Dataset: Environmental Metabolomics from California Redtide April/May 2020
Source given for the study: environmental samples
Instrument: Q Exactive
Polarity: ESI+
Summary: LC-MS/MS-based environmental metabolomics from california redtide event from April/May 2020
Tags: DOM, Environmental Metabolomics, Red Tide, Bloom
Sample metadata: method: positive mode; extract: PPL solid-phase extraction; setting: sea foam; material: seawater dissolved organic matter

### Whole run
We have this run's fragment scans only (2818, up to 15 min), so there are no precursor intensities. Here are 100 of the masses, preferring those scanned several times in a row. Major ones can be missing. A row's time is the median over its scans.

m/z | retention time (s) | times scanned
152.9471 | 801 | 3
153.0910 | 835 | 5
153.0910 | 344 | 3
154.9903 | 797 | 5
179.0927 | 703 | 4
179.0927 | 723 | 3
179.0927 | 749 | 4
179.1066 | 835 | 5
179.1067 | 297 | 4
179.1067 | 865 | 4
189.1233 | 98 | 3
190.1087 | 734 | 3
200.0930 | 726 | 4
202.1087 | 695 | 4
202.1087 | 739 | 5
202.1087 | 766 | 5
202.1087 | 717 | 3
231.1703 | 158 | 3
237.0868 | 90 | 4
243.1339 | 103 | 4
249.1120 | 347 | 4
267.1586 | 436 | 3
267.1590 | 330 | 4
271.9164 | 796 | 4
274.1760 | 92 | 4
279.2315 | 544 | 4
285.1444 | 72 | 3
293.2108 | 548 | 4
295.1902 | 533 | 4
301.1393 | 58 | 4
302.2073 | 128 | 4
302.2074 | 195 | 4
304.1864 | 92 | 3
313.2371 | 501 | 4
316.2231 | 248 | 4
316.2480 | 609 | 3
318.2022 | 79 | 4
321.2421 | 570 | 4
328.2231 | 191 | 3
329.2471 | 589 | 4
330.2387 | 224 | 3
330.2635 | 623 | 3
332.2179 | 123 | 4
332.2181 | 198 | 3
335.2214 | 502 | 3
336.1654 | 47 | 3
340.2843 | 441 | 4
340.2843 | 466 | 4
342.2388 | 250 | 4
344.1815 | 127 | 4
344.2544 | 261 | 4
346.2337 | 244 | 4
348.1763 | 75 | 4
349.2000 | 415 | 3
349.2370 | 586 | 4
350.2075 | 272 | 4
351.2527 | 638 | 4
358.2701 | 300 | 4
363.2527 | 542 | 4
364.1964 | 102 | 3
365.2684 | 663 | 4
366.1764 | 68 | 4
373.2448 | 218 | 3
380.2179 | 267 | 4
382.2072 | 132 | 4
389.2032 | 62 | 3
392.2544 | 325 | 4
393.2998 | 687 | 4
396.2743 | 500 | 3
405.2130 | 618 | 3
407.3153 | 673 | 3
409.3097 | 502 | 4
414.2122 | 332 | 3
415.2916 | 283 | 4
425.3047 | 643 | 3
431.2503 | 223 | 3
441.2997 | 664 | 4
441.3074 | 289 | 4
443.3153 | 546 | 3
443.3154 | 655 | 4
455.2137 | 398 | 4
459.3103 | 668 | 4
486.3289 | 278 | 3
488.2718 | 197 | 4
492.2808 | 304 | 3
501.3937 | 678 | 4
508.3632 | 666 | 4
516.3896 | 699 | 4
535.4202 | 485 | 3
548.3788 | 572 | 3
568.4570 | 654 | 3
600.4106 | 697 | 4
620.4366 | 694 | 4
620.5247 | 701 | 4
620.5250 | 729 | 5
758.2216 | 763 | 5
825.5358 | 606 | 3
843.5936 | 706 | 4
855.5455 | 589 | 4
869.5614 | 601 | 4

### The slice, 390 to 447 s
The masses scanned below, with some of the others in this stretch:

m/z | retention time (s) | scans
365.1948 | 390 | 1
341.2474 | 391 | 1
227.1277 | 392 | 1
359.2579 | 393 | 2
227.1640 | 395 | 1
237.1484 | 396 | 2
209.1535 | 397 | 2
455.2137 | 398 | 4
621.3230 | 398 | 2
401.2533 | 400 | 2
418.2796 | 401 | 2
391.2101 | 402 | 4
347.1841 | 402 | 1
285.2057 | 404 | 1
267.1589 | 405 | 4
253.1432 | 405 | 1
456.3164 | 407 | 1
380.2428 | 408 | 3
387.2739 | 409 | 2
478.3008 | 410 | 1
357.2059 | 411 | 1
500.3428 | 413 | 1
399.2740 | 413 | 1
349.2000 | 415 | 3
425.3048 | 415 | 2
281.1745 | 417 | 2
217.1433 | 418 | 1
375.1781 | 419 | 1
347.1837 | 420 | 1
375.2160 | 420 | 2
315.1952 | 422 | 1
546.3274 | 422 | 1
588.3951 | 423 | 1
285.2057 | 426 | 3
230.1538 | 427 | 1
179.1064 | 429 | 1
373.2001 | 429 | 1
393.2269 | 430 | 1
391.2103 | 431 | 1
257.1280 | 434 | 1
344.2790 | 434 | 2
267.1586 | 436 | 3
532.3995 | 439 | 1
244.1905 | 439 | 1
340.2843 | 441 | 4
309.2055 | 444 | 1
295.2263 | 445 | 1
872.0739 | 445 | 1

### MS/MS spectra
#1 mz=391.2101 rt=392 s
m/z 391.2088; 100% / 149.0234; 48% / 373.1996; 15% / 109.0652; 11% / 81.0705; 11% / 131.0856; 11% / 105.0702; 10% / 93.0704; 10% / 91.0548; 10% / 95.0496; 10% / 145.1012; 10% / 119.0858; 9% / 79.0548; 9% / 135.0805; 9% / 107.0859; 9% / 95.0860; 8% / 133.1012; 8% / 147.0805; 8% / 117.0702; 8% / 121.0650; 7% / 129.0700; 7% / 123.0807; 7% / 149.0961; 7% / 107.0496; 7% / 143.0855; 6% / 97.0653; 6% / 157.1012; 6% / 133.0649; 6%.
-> Best ion formula, uncertain: C20H32NaO6+. Another ion of the same compound would help confirm this.
Peak assignments:
- 79.0548: C6H7+
- 81.0705: C6H9+
- 91.0548: C7H7+
- 93.0704: C7H9+
- 95.0496: C6H7O+
- 95.0860: C7H11+
- 97.0653: C6H9O+
- 105.0702: C8H9+
- 107.0496: C7H7O+
- 107.0859: C8H11+
- 109.0652: C7H9O+
- 117.0702: C9H9+
- 119.0858: C9H11+
- 121.0650: C8H9O+
- 129.0700: C10H9+
- 133.0649: C9H9O+
- 135.0805: C9H11O+
- 143.0855: C11H11+
- 147.0805: C10H11O+
- 149.0234: C8H5O3+
- 149.0961: C10H13O+
- 157.1012: C12H13+
- 373.1996: C20H30NaO5+
- 391.2088: C20H32NaO6+ (precursor)

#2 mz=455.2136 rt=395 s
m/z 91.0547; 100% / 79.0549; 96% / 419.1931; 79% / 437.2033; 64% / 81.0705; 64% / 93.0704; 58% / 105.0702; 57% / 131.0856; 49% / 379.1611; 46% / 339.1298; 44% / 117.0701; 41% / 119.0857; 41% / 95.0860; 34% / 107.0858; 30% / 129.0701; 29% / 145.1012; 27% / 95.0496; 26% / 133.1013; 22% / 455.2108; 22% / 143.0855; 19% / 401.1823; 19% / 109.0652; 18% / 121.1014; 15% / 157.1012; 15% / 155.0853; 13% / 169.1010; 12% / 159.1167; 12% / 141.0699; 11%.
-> Neutral losses: H2O to 437.2033, 2 H2O to 419.1931, 3 H2O to 401.1823. Formula candidates: C20H31N4O8+ 0.64. Top candidate: [M+H]+ of C20H30N4O8. Assuming C20H31N4O8+: peaks explained: 437.2033 C20H29N4O7+, 419.1931 C20H27N4O6+, 401.1823 C20H25N4O5+, 379.1611 C17H23N4O6+, 339.1298 C14H19N4O6+, 169.1010 C13H13+, 159.1167 C12H15+, 157.1012 C12H13+, 155.0853 C12H11+, 143.0855 C11H11+, 141.0699 C11H9+, 129.0701 C10H9+, 119.0857 C9H11+, 117.0701 C9H9+, 109.0652 C7H9O+, 107.0858 C8H11+, 105.0702 C8H9+, 95.0860 C7H11+, 95.0496 C6H7O+, 93.0704 C7H9+, 91.0547 C7H7+, 81.0705 C6H9+, 79.0549 C6H7+.

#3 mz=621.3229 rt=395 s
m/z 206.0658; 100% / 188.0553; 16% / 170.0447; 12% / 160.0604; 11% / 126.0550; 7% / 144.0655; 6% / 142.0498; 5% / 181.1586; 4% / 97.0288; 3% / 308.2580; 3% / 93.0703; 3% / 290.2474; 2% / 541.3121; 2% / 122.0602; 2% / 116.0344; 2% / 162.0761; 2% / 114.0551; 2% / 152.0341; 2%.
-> Low-mass fragments fit 144.0655 C6H10NO3+, 126.0550 C6H8NO2+.

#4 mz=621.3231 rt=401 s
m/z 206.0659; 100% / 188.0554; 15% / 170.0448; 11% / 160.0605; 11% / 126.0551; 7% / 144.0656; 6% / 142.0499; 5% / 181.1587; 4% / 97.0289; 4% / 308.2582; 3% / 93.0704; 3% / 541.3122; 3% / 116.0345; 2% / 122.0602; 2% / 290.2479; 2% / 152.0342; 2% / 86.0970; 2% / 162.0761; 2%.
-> Low-mass fragments fit 160.0605 C6H10NO4+, 144.0656 C6H10NO3+, 126.0551 C6H8NO2+.

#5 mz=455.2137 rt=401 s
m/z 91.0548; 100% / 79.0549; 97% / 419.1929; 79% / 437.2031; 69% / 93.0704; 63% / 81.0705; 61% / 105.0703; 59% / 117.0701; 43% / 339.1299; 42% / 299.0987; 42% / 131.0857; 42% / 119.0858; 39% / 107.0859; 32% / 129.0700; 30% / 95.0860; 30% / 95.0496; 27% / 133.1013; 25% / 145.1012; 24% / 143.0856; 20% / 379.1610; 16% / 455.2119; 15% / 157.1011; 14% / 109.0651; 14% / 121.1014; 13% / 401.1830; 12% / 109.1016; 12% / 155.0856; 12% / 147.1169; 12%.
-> Neutral losses: H2O to 437.2031, 2 H2O to 419.1929, 3 H2O to 401.1830. Formula candidates: C20H31N4O8+ 0.56. Top candidate: [M+H]+ of C20H30N4O8. Assuming C20H31N4O8+: fragments: 437.2031 C20H29N4O7+, 419.1929 C20H27N4O6+, 401.1830 C20H25N4O5+, 379.1610 C17H23N4O6+, 339.1299 C14H19N4O6+, 299.0987 C11H15N4O6+, 157.1011 C12H13+, 155.0856 C12H11+, 147.1169 C11H15+, 143.0856 C11H11+, 129.0700 C10H9+, 119.0858 C9H11+, 117.0701 C9H9+, 109.1016 C8H13+, 109.0651 C7H9O+, 107.0859 C8H11+, 105.0703 C8H9+, 95.0860 C7H11+, 95.0496 C6H7O+, 93.0704 C7H9+, 91.0548 C7H7+, 81.0705 C6H9+, 79.0549 C6H7+.

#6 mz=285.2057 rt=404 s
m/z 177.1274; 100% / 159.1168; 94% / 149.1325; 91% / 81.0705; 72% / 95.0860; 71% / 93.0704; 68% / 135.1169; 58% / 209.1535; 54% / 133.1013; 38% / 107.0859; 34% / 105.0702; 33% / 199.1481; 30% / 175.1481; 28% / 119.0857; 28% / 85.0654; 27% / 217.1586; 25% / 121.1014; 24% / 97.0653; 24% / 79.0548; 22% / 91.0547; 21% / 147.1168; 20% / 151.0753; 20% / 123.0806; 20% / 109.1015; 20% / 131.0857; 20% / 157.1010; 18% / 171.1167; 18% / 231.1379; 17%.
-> Composition C16H29O4+; not identified further.
Peak assignments:
- 79.0548: C6H7+
- 81.0705: C6H9+
- 85.0654: C5H9O+
- 91.0547: C7H7+
- 93.0704: C7H9+
- 95.0860: C7H11+
- 97.0653: C6H9O+
- 105.0702: C8H9+
- 107.0859: C8H11+
- 109.1015: C8H13+
- 119.0857: C9H11+
- 135.1169: C10H15+
- 147.1168: C11H15+
- 149.1325: C11H17+
- 151.0753: C9H11O2+
- 171.1167: C13H15+
- 175.1481: C13H19+
- 199.1481: C15H19+
- 209.1535: C13H21O2+
- 217.1586: C15H21O+

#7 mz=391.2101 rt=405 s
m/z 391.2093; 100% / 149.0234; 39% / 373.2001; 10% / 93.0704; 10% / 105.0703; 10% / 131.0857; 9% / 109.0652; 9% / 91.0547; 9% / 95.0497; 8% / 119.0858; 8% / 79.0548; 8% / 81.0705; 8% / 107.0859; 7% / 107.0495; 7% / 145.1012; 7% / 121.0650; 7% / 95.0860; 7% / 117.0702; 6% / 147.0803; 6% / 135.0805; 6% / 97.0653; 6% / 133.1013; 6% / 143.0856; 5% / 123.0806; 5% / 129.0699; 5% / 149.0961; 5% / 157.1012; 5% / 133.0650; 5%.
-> Neutral losses: H2O to 373.2001. Formula candidates: C22H31O6+ 0.79. Assuming C22H31O6+: peaks explained: 157.1012 C12H13+, 149.0961 C10H13O+, 149.0234 C8H5O3+, 147.0803 C10H11O+, 143.0856 C11H11+, 135.0805 C9H11O+, 133.0650 C9H9O+, 129.0699 C10H9+, 121.0650 C8H9O+, 119.0858 C9H11+, 117.0702 C9H9+, 109.0652 C7H9O+, 107.0859 C8H11+, 107.0495 C7H7O+, 105.0703 C8H9+, 97.0653 C6H9O+, 95.0860 C7H11+, 95.0497 C6H7O+, 93.0704 C7H9+, 91.0547 C7H7+, 81.0705 C6H9+, 79.0548 C6H7+.

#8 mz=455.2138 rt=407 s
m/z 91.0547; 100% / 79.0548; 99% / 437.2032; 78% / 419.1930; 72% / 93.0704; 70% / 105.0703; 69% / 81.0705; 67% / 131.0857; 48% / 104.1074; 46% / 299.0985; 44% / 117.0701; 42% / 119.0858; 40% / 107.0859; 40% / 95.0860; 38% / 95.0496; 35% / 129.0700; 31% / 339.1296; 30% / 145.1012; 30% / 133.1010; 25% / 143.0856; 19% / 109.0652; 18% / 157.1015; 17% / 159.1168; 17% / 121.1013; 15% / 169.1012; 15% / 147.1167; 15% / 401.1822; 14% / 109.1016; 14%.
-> Neutral losses: H2O to 437.2032, 2 H2O to 419.1930, 3 H2O to 401.1822. Low-mass fragments fit 169.1012 C13H13+, 159.1168 C12H15+, 157.1015 C12H13+, 147.1167 C11H15+, 143.0856 C11H11+, 129.0700 C10H9+, 119.0858 C9H11+, 117.0701 C9H9+, 109.1016 C8H13+, 109.0652 C7H9O+, 107.0859 C8H11+, 105.0703 C8H9+, 104.1074 C5H14NO+, 95.0860 C7H11+, 95.0496 C6H7O+, 93.0704 C7H9+, 91.0547 C7H7+, 81.0705 C6H9+, 79.0548 C6H7+. Formula candidates: C20H31N4O8+ 0.46.

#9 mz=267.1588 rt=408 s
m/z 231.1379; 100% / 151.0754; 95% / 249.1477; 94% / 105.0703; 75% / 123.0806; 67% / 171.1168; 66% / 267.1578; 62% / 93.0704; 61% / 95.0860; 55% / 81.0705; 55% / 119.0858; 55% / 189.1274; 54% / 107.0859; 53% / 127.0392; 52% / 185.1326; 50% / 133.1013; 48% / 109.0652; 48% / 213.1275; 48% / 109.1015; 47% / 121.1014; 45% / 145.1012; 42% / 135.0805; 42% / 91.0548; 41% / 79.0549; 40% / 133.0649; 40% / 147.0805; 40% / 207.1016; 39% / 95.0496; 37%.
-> Neutral losses: H2O to 249.1477, 2 H2O to 231.1379, 3 H2O to 213.1275. Low-mass fragments fit 135.0805 C9H11O+, 127.0392 C6H7O3+, 119.0858 C9H11+, 109.1015 C8H13+, 109.0652 C7H9O+, 107.0859 C8H11+, 105.0703 C8H9+, 95.0860 C7H11+, 95.0496 C6H7O+, 93.0704 C7H9+, 91.0548 C7H7+, 81.0705 C6H9+, 79.0549 C6H7+.

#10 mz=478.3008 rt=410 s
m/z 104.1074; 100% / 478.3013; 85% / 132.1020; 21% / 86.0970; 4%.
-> Low-mass fragments fit 132.1020 C6H14NO2+, 104.1074 C5H14NO+. Formula candidates: C23H44NO9+ 0.88.

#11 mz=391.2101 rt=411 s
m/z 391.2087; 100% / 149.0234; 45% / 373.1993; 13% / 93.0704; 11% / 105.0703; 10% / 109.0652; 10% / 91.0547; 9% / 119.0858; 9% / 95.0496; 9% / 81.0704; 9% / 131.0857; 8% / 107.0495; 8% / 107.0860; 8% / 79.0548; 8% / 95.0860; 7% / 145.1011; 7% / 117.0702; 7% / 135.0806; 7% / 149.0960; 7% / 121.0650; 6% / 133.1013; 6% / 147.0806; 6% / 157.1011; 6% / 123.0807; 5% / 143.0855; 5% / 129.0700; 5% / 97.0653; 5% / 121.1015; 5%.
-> Neutral losses: H2O to 373.1993. Formula candidates: C22H31O6+ 0.83. Assuming C22H31O6+: fragments: 157.1011 C12H13+, 149.0960 C10H13O+, 149.0234 C8H5O3+, 147.0806 C10H11O+, 143.0855 C11H11+, 135.0806 C9H11O+, 129.0700 C10H9+, 121.0650 C8H9O+, 119.0858 C9H11+, 117.0702 C9H9+, 109.0652 C7H9O+, 107.0860 C8H11+, 107.0495 C7H7O+, 105.0703 C8H9+, 97.0653 C6H9O+, 95.0860 C7H11+, 95.0496 C6H7O+, 93.0704 C7H9+, 91.0547 C7H7+, 81.0704 C6H9+, 79.0548 C6H7+.

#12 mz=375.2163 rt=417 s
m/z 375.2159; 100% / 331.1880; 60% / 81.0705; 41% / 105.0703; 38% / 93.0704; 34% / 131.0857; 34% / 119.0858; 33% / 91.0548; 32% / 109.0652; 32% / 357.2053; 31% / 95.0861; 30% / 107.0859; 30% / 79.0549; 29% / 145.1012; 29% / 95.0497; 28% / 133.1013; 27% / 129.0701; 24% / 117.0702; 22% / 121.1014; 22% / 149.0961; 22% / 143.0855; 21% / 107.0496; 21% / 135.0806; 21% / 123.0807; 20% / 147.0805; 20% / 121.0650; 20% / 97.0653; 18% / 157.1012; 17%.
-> Ion C22H31O5+, likely [M+H]+ of C22H30O5; structure open.
Peak assignments:
- 79.0549: C6H7+
- 81.0705: C6H9+
- 91.0548: C7H7+
- 93.0704: C7H9+
- 95.0497: C6H7O+
- 95.0861: C7H11+
- 97.0653: C6H9O+
- 105.0703: C8H9+
- 107.0496: C7H7O+
- 107.0859: C8H11+
- 109.0652: C7H9O+
- 117.0702: C9H9+
- 119.0858: C9H11+
- 121.0650: C8H9O+
- 129.0701: C10H9+
- 135.0806: C9H11O+
- 143.0855: C11H11+
- 147.0805: C10H11O+
- 149.0961: C10H13O+
- 157.1012: C12H13+
- 375.2159: C22H31O5+ (precursor)

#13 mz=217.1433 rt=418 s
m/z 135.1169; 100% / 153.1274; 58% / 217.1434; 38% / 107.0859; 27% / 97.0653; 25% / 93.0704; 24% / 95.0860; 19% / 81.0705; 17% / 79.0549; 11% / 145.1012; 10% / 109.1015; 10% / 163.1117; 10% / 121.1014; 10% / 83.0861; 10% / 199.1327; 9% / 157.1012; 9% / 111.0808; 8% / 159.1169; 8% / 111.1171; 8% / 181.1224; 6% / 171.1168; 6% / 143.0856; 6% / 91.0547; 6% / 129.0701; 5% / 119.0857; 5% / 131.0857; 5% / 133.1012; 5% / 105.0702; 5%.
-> [M+H]+ of C11H20O4, probably Undecanedioic acid, O=C(O)CCCCCCCCCC(=O)O. Class: Fatty Acyls.
Candidates for C11H20O4 [M+H]+, with the chance of each:
- Undecanedioic acid, O=C(O)CCCCCCCCCC(=O)O, p=75%
- something else, p=25%
Peak assignments:
- 79.0549: C6H7+
- 81.0705: C6H9+
- 83.0861: C6H11+
- 91.0547: C7H7+
- 93.0704: C7H9+
- 95.0860: C7H11+
- 97.0653: C6H9O+
- 105.0702: C8H9+
- 107.0859: C8H11+
- 109.1015: C8H13+
- 111.0808: C7H11O+
- 111.1171: C8H15+
- 119.0857: C9H11+
- 129.0701: C10H9+
- 135.1169: C10H15+
- 153.1274: C10H17O+
- 163.1117: C11H15O+
- 181.1224: C11H17O2+
- 199.1327: C11H19O3+
- 217.1434: C11H21O4+ (precursor)

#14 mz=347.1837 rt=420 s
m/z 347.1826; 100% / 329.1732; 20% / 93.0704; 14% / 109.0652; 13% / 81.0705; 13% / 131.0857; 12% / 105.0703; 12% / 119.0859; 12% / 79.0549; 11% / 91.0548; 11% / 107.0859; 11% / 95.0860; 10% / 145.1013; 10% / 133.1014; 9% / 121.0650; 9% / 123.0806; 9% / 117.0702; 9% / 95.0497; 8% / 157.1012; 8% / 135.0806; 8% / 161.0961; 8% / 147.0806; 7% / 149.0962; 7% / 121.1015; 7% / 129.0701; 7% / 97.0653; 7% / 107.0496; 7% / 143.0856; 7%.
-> Neutral losses: H2O to 329.1732. Low-mass fragments fit 157.1012 C12H13+, 149.0962 C10H13O+, 143.0856 C11H11+, 135.0806 C9H11O+, 129.0701 C10H9+, 121.0650 C8H9O+, 119.0859 C9H11+, 117.0702 C9H9+, 109.0652 C7H9O+, 107.0859 C8H11+, 107.0496 C7H7O+, 105.0703 C8H9+, 97.0653 C6H9O+, 95.0860 C7H11+, 95.0497 C6H7O+, 93.0704 C7H9+, 91.0548 C7H7+, 81.0705 C6H9+. Formula candidates: C18H28NaO5+ 0.08.

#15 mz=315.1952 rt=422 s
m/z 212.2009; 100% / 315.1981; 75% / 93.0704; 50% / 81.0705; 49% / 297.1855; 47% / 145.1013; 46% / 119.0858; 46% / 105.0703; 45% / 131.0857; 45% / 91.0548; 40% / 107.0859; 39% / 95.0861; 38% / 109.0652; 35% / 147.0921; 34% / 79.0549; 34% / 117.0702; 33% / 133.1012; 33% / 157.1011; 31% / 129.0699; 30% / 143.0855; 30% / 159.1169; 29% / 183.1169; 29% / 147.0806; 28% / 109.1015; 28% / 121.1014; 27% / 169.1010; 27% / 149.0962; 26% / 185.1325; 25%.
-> Neutral losses: H2O to 297.1855. Low-mass fragments fit 169.1010 C13H13+, 159.1169 C12H15+, 157.1011 C12H13+, 149.0962 C10H13O+, 143.0855 C11H11+, 129.0699 C10H9+, 119.0858 C9H11+, 117.0702 C9H9+, 109.1015 C8H13+, 109.0652 C7H9O+, 107.0859 C8H11+, 105.0703 C8H9+, 95.0861 C7H11+, 93.0704 C7H9+, 91.0548 C7H7+, 81.0705 C6H9+, 79.0549 C6H7+.

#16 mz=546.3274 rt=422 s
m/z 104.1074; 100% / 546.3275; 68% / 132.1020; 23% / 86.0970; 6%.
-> Low-mass fragments fit 132.1020 C6H14NO2+, 104.1074 C5H14NO+, 86.0970 C5H12N+. Formula candidates: C27H48NO10+ 0.80; C28H52NO5S2+ 0.09.

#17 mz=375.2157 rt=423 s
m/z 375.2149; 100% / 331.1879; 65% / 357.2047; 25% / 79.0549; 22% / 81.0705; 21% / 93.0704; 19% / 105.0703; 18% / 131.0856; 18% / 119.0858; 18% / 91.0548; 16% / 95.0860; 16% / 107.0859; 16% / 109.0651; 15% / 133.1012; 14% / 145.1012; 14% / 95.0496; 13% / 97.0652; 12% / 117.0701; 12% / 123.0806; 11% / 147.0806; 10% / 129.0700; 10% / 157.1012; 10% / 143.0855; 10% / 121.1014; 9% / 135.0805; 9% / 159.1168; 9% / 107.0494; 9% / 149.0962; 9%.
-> Ion C22H31O5+, likely [M+H]+ of C22H30O5; structure open.
Peak assignments:
- 79.0549: C6H7+
- 81.0705: C6H9+
- 91.0548: C7H7+
- 93.0704: C7H9+
- 95.0496: C6H7O+
- 95.0860: C7H11+
- 97.0652: C6H9O+
- 105.0703: C8H9+
- 107.0494: C7H7O+
- 107.0859: C8H11+
- 109.0651: C7H9O+
- 117.0701: C9H9+
- 119.0858: C9H11+
- 129.0700: C10H9+
- 135.0805: C9H11O+
- 143.0855: C11H11+
- 147.0806: C10H11O+
- 149.0962: C10H13O+
- 157.1012: C12H13+
- 159.1168: C12H15+
- 375.2149: C22H31O5+ (precursor)

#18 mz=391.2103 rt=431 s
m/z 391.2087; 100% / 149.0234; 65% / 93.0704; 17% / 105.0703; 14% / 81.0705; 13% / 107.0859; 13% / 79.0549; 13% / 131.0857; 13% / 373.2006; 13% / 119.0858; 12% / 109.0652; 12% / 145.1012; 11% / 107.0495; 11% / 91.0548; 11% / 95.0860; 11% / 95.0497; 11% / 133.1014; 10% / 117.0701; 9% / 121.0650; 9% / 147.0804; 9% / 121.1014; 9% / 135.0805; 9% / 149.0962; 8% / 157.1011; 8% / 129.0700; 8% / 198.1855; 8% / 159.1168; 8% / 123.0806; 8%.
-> Neutral losses: H2O to 373.2006. Formula candidates: C22H31O6+ 0.87. Assuming C22H31O6+: fragment formulas: 373.2006 C22H29O5+, 159.1168 C12H15+, 157.1011 C12H13+, 149.0962 C10H13O+, 149.0234 C8H5O3+, 147.0804 C10H11O+, 135.0805 C9H11O+, 129.0700 C10H9+, 121.0650 C8H9O+, 119.0858 C9H11+, 117.0701 C9H9+, 109.0652 C7H9O+, 107.0859 C8H11+, 107.0495 C7H7O+, 105.0703 C8H9+, 95.0860 C7H11+, 95.0497 C6H7O+, 93.0704 C7H9+, 91.0548 C7H7+, 81.0705 C6H9+, 79.0549 C6H7+.

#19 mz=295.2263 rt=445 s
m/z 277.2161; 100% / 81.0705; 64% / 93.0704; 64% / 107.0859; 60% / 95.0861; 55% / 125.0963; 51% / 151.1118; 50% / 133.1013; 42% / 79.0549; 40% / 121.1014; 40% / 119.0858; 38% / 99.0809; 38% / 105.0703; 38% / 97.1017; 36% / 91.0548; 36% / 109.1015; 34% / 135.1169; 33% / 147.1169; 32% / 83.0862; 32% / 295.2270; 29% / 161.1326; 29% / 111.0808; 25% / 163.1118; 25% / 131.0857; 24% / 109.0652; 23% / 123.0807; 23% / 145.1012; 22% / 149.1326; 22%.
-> Ion C18H31O3+, likely [M+H]+ of C18H30O3; structure open. Class: Fatty Acyls.
Peak assignments:
- 79.0549: C6H7+
- 81.0705: C6H9+
- 83.0862: C6H11+
- 91.0548: C7H7+
- 93.0704: C7H9+
- 95.0861: C7H11+
- 97.1017: C7H13+
- 99.0809: C6H11O+
- 105.0703: C8H9+
- 107.0859: C8H11+
- 109.0652: C7H9O+
- 109.1015: C8H13+
- 111.0808: C7H11O+
- 119.0858: C9H11+
- 125.0963: C8H13O+
- 135.1169: C10H15+
- 147.1169: C11H15+
- 149.1326: C11H17+
- 151.1118: C10H15O+
- 161.1326: C12H17+
- 163.1118: C11H15O+
- 277.2161: C18H29O2+
- 295.2270: C18H31O3+ (precursor)

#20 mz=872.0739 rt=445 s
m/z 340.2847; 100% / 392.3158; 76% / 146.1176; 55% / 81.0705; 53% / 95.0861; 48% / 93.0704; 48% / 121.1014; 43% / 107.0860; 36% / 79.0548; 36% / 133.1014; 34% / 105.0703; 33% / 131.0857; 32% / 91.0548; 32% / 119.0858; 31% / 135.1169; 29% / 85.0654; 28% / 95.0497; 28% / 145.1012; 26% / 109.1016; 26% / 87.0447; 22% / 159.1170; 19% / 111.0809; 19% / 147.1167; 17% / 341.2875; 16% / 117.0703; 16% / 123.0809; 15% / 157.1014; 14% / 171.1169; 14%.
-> Low-mass fragments fit 171.1169 C13H15+, 159.1170 C12H15+, 157.1014 C12H13+, 147.1167 C11H15+, 146.1176 C7H16NO2+, 135.1169 C10H15+, 119.0858 C9H11+, 117.0703 C9H9+, 111.0809 C7H11O+, 109.1016 C8H13+, 107.0860 C8H11+, 105.0703 C8H9+, 95.0861 C7H11+, 95.0497 C6H7O+, 93.0704 C7H9+, 91.0548 C7H7+, 87.0447 C4H7O2+, 85.0654 C5H9O+, 81.0705 C6H9+, 79.0548 C6H7+.

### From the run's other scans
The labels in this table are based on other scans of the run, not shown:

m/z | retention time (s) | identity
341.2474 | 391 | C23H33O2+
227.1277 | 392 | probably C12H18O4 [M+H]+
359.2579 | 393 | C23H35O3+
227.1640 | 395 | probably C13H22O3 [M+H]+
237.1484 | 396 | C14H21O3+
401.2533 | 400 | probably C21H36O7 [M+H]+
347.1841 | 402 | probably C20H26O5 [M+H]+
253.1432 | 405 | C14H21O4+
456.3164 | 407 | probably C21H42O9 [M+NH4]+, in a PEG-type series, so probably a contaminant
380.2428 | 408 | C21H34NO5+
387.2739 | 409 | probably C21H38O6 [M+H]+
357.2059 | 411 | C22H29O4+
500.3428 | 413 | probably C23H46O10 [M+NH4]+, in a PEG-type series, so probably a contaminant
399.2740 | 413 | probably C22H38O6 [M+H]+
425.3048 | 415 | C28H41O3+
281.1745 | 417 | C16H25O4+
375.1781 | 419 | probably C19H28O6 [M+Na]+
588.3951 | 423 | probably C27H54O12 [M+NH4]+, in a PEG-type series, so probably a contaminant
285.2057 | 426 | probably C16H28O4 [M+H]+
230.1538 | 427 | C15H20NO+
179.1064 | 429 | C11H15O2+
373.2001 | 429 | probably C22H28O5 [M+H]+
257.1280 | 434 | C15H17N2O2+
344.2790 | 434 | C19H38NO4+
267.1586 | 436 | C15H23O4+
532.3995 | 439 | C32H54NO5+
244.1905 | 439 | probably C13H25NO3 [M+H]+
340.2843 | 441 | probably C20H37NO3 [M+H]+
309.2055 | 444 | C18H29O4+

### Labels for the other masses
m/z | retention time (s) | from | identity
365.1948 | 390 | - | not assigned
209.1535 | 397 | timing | probably [M+H-H2O]+ of the molecule that gives 227.1640 (C13H22O3)
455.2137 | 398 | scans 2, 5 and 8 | not assigned
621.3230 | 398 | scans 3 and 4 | not assigned
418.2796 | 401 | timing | probably [M+NH4]+ of the molecule that gives 401.2533 (C21H36O7)
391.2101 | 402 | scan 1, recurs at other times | tentatively C20H32NaO6+ (perhaps background, or a peak's tail)
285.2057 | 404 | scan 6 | C16H29O4+
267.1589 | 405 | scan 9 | not assigned
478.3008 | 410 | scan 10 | not assigned
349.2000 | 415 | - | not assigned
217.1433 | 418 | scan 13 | likely Undecanedioic acid, C11H20O4 [M+H]+
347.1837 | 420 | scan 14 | not assigned
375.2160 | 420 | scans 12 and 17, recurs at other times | probably C22H30O5 [M+H]+ (perhaps background, or a peak's tail)
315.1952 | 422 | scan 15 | not assigned
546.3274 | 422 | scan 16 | not assigned
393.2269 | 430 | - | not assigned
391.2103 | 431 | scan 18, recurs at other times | not assigned (perhaps background, or a peak's tail)
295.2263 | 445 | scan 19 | probably C18H30O3 [M+H]+
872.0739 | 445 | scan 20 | not assigned

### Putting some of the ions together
- At 395 s, 2 masses probably come from one molecule, C13H22O3: 227.1640 [M+H]+ and 209.1535 [M+H-H2O]+.
- At 400 s, 2 masses probably come from one molecule, C21H36O7: 401.2533 [M+H]+ and 418.2796 [M+NH4]+.